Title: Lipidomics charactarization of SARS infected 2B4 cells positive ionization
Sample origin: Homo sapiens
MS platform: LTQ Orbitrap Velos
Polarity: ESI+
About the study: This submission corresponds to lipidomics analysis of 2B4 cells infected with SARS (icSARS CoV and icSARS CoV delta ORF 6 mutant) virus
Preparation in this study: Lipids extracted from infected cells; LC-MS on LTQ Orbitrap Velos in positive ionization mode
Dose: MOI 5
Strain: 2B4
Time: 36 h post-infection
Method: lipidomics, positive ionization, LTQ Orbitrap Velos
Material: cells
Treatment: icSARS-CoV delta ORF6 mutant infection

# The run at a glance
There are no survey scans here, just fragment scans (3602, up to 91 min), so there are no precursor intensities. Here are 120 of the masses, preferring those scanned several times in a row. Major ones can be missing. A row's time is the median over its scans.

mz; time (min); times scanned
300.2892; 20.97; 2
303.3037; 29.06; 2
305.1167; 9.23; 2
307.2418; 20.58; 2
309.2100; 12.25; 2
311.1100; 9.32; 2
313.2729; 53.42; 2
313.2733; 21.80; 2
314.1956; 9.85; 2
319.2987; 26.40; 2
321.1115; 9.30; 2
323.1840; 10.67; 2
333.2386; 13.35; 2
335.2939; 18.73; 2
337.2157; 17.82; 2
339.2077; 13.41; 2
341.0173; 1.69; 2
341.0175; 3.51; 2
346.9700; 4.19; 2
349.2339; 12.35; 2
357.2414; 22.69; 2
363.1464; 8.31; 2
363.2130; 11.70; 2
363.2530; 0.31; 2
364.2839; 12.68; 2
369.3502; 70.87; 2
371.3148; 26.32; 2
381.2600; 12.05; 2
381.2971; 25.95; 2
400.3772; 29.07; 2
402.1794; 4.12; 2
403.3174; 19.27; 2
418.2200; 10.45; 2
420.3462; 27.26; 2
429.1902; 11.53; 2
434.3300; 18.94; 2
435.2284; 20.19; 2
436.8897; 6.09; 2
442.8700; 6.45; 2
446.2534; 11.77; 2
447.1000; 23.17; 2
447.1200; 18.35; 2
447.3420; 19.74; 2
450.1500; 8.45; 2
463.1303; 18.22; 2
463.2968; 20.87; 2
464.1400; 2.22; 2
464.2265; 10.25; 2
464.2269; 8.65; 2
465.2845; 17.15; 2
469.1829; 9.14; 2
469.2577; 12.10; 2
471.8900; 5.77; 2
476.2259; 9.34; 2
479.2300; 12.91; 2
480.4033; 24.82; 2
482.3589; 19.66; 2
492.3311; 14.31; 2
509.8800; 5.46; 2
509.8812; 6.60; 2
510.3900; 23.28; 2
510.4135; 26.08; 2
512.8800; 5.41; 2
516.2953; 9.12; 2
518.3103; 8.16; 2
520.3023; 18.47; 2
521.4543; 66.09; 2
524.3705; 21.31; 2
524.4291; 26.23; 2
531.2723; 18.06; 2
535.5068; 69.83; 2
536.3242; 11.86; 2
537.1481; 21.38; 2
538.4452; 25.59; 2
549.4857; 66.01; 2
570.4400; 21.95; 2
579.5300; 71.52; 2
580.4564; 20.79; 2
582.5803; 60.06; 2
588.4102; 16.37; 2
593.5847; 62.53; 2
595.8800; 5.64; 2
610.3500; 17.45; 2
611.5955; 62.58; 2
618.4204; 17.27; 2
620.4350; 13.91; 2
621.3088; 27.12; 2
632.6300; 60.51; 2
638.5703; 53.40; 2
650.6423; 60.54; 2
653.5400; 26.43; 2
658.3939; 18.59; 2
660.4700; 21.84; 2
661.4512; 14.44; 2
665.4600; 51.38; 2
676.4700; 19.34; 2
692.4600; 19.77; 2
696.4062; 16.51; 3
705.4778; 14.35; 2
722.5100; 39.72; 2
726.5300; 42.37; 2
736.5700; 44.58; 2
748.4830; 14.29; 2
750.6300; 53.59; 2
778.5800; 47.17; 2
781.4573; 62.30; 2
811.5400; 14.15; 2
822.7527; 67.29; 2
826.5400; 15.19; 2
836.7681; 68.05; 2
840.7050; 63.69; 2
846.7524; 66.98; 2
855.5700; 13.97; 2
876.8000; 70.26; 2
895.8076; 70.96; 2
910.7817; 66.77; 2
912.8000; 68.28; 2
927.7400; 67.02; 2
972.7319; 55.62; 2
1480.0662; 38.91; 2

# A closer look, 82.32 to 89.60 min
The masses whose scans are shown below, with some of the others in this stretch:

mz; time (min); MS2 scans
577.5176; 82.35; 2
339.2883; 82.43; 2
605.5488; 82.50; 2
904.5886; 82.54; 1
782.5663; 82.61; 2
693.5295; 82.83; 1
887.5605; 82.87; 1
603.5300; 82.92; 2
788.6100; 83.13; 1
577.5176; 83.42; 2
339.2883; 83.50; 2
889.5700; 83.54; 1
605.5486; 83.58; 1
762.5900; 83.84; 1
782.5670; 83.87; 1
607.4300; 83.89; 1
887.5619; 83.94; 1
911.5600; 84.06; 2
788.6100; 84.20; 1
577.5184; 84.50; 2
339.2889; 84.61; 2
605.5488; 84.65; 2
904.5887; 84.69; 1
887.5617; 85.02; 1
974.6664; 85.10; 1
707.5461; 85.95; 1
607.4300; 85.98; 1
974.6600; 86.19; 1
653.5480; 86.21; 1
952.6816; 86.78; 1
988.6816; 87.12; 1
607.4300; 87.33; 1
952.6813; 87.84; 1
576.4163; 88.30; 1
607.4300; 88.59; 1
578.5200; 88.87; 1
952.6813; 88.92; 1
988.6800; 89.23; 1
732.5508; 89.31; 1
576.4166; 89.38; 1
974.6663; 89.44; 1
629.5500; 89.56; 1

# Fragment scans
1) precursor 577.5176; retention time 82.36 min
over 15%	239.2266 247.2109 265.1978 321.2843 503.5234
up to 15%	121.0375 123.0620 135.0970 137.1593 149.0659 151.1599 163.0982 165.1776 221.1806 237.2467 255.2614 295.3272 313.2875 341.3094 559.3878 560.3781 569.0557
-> Best ion formula, uncertain: C37H69O4+. This scan alone may not settle the call. Some main peaks are unassigned, so the spectrum may be mixed.

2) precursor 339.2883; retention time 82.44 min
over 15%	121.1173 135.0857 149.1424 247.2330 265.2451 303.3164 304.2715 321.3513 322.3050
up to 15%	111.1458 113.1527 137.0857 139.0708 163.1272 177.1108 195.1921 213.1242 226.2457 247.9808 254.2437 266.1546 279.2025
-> The ion is C21H39O3+. This scan alone may not settle the call. Some main peaks are unassigned, so the spectrum may be mixed.

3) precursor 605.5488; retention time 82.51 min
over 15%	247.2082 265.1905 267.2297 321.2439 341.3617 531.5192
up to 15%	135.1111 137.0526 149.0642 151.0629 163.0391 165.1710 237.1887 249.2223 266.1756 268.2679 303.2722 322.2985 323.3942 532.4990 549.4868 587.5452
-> Best ion formula, uncertain: C39H73O4+. This scan alone may not settle the call.

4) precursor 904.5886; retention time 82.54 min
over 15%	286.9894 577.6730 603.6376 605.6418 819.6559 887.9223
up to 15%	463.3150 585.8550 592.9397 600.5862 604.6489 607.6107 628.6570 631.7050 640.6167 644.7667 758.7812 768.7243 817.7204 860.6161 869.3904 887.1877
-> Best ion formula, uncertain: C47H87NO13P+.

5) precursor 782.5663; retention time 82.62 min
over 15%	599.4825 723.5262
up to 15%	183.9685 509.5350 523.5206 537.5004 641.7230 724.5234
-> Lipid PC 34:1 (C42H82NO8P, [M+Na]+); chains and positions are not fixed. This scan alone may not settle the call. (p = 0.90)

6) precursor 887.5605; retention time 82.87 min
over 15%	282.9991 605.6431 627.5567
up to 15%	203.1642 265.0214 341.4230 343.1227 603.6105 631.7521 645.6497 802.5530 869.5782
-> C47H84O13P+; most likely C47H83O13P as [M+H]+. No structure assigned. This scan alone may not settle the call. (p = 0.75)

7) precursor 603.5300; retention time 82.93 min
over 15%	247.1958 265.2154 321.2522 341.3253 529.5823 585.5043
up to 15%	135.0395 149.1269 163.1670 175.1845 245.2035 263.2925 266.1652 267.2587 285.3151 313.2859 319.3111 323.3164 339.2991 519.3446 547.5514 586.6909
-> The ion is C39H71O4+. This scan alone may not settle the call.

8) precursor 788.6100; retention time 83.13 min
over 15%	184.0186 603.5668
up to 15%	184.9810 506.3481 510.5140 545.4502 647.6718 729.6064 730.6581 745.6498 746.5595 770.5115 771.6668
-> Best ion formula, uncertain: C44H87NO8P+. This scan alone may not settle the call. Some main peaks are unassigned, so the spectrum may be mixed.

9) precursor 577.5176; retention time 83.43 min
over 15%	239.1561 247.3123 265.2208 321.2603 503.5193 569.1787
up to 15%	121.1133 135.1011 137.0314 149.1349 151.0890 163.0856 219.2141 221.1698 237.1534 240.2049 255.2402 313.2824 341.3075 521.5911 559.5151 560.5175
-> Best ion formula, uncertain: C37H69O4+. This scan alone may not settle the call. Some main peaks are unassigned, so the spectrum may be mixed.

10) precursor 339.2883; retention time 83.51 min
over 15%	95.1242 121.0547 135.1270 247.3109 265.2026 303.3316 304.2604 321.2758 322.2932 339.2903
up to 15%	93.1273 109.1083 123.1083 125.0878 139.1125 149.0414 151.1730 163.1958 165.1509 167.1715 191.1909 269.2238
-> The ion is C21H39O3+. This scan alone may not settle the call. Some main peaks are unassigned, so the spectrum may be mixed.

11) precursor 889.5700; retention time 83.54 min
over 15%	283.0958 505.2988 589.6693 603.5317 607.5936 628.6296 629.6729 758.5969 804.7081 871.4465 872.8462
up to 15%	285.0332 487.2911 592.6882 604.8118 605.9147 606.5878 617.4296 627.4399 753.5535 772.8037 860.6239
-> Best ion formula, uncertain: C47H84O13P+. What was isolated is the M+2 isotope of that ion.

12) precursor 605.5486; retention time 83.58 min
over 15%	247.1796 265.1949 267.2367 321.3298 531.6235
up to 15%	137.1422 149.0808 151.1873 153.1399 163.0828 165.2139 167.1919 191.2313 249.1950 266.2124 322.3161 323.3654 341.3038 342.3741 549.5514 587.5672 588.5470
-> Best ion formula, uncertain: C39H73O4+. (p = 0.59)

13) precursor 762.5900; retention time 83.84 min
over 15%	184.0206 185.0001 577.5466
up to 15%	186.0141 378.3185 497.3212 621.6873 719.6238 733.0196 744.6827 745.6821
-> Best ion formula, uncertain: C44H81N3O5P+. Another ion of the same compound would help confirm this. Some main peaks are unassigned, so the spectrum may be mixed.

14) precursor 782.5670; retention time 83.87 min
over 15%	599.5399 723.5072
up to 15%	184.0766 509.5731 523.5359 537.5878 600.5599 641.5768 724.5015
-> Best ion formula, uncertain: C42H82NNaO8P+. This scan alone may not settle the call. Some main peaks are unassigned, so the spectrum may be mixed.

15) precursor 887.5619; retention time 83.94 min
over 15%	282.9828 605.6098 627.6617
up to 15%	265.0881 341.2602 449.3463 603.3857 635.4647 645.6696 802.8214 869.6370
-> Best ion formula, uncertain: C47H84O13P+. This scan alone may not settle the call.

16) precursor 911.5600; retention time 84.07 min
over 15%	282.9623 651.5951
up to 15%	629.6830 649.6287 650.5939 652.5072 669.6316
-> Probably PI 38:3, C47H85O13P, as [M+Na]+. This scan alone may not settle the call. (p = 0.90)

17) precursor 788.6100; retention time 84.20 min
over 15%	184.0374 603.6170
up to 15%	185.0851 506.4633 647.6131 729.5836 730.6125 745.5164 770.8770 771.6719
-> Best ion formula, uncertain: C44H87NO8P+. This scan alone may not settle the call. (p = 0.68)

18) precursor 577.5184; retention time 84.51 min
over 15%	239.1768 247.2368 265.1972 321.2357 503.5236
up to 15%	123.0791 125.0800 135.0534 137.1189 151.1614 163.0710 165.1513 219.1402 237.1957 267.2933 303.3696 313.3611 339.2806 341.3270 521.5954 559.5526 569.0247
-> The ion is C37H69O4+. This scan alone may not settle the call.

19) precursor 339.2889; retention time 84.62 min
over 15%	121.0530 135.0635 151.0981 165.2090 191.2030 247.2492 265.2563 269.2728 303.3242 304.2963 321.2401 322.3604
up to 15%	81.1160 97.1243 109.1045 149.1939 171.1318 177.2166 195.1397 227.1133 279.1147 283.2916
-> Best ion formula, uncertain: C21H39O3+. This scan alone may not settle the call. Some main peaks are unassigned, so the spectrum may be mixed.

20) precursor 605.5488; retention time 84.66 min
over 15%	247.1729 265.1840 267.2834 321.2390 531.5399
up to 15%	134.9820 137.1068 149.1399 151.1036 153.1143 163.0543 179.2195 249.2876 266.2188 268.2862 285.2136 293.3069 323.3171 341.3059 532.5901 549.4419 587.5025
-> The ion is C39H73O4+. This scan alone may not settle the call. Some main peaks are unassigned, so the spectrum may be mixed.

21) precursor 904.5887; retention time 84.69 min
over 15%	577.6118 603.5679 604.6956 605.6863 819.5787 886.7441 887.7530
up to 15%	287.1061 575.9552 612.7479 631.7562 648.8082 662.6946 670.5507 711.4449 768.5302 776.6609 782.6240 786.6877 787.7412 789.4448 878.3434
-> Best ion formula, uncertain: C47H87NO13P+.

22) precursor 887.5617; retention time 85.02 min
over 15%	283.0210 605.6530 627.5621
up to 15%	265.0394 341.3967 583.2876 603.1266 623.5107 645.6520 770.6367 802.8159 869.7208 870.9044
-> Tentatively the lipid PI 38:4 (C47H83O13P, [M+H]+). This scan alone may not settle the call. (p = 0.68)

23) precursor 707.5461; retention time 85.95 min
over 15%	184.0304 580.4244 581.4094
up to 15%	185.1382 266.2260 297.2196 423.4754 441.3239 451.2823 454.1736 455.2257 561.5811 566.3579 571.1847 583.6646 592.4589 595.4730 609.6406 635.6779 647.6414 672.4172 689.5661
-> Tentative formulas, best first: C41H76N2O5P+, score 0.09.

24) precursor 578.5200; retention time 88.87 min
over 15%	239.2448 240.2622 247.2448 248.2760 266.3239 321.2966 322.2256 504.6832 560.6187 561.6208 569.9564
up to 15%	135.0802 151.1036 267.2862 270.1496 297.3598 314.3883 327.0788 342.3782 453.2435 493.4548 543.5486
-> Best ion formula, uncertain: C37H69O4+. What was isolated is the M+1 isotope of that ion.

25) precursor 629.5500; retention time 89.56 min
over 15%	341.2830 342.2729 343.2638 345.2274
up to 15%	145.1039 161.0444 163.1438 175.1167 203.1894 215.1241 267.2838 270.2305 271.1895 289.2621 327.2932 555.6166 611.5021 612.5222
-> Best ion formula, uncertain: C41H73O4+. (p = 0.59)

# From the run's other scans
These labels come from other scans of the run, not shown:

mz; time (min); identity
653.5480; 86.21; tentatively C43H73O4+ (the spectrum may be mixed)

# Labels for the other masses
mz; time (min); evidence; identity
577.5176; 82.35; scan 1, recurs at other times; tentatively C37H69O4+ (the spectrum may be mixed) (perhaps background, or a peak's tail)
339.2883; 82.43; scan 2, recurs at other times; probably C21H39O3+ (the spectrum may be mixed) (perhaps background, or a peak's tail)
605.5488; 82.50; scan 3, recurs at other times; tentatively C39H73O4+ (perhaps background, or a peak's tail)
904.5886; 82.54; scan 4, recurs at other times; tentatively C47H87NO13P+ (perhaps background, or a peak's tail)
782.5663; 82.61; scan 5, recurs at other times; likely PC 34:1, C42H82NO8P [M+Na]+ (perhaps background, or a peak's tail)
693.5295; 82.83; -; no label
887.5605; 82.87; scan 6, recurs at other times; probably C47H83O13P [M+H]+ (perhaps background, or a peak's tail)
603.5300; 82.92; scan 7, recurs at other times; probably C39H71O4+ (perhaps background, or a peak's tail)
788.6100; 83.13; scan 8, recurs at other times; tentatively C44H87NO8P+ (the spectrum may be mixed) (perhaps background, or a peak's tail)
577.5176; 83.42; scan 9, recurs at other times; tentatively C37H69O4+ (the spectrum may be mixed) (perhaps background, or a peak's tail)
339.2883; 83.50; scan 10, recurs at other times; probably C21H39O3+ (the spectrum may be mixed) (perhaps background, or a peak's tail)
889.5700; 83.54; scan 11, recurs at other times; perhaps an isotope peak of C47H84O13P+ (perhaps background, or a peak's tail)
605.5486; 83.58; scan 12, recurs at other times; tentatively C39H73O4+ (perhaps background, or a peak's tail)
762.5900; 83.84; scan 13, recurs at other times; tentatively C44H81N3O5P+ (the spectrum may be mixed) (perhaps background, or a peak's tail)
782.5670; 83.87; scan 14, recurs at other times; tentatively C42H82NNaO8P+ (the spectrum may be mixed) (perhaps background, or a peak's tail)
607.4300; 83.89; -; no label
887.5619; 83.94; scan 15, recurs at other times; tentatively C47H84O13P+ (perhaps background, or a peak's tail)
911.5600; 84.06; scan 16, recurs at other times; likely PI 38:3, C47H85O13P [M+Na]+ (perhaps background, or a peak's tail)
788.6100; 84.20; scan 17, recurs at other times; tentatively C44H87NO8P+ (perhaps background, or a peak's tail)
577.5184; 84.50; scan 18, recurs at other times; probably C37H69O4+ (perhaps background, or a peak's tail)
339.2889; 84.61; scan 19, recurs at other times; tentatively C21H39O3+ (the spectrum may be mixed) (perhaps background, or a peak's tail)
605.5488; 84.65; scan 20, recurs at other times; probably C39H73O4+ (the spectrum may be mixed) (perhaps background, or a peak's tail)
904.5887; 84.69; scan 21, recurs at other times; tentatively C47H87NO13P+ (perhaps background, or a peak's tail)
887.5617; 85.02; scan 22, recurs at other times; tentatively PI 38:4, C47H83O13P [M+H]+ (perhaps background, or a peak's tail)
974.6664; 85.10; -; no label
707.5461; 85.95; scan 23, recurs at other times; no label (perhaps background, or a peak's tail)
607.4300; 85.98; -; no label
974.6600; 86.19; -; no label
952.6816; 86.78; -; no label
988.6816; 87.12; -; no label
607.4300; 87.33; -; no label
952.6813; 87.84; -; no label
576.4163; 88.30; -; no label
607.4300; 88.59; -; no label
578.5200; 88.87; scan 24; perhaps an isotope peak of C37H69O4+
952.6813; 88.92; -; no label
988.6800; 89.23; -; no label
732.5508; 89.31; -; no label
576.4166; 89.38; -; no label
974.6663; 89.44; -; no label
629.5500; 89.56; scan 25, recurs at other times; tentatively C41H73O4+ (perhaps background, or a peak's tail)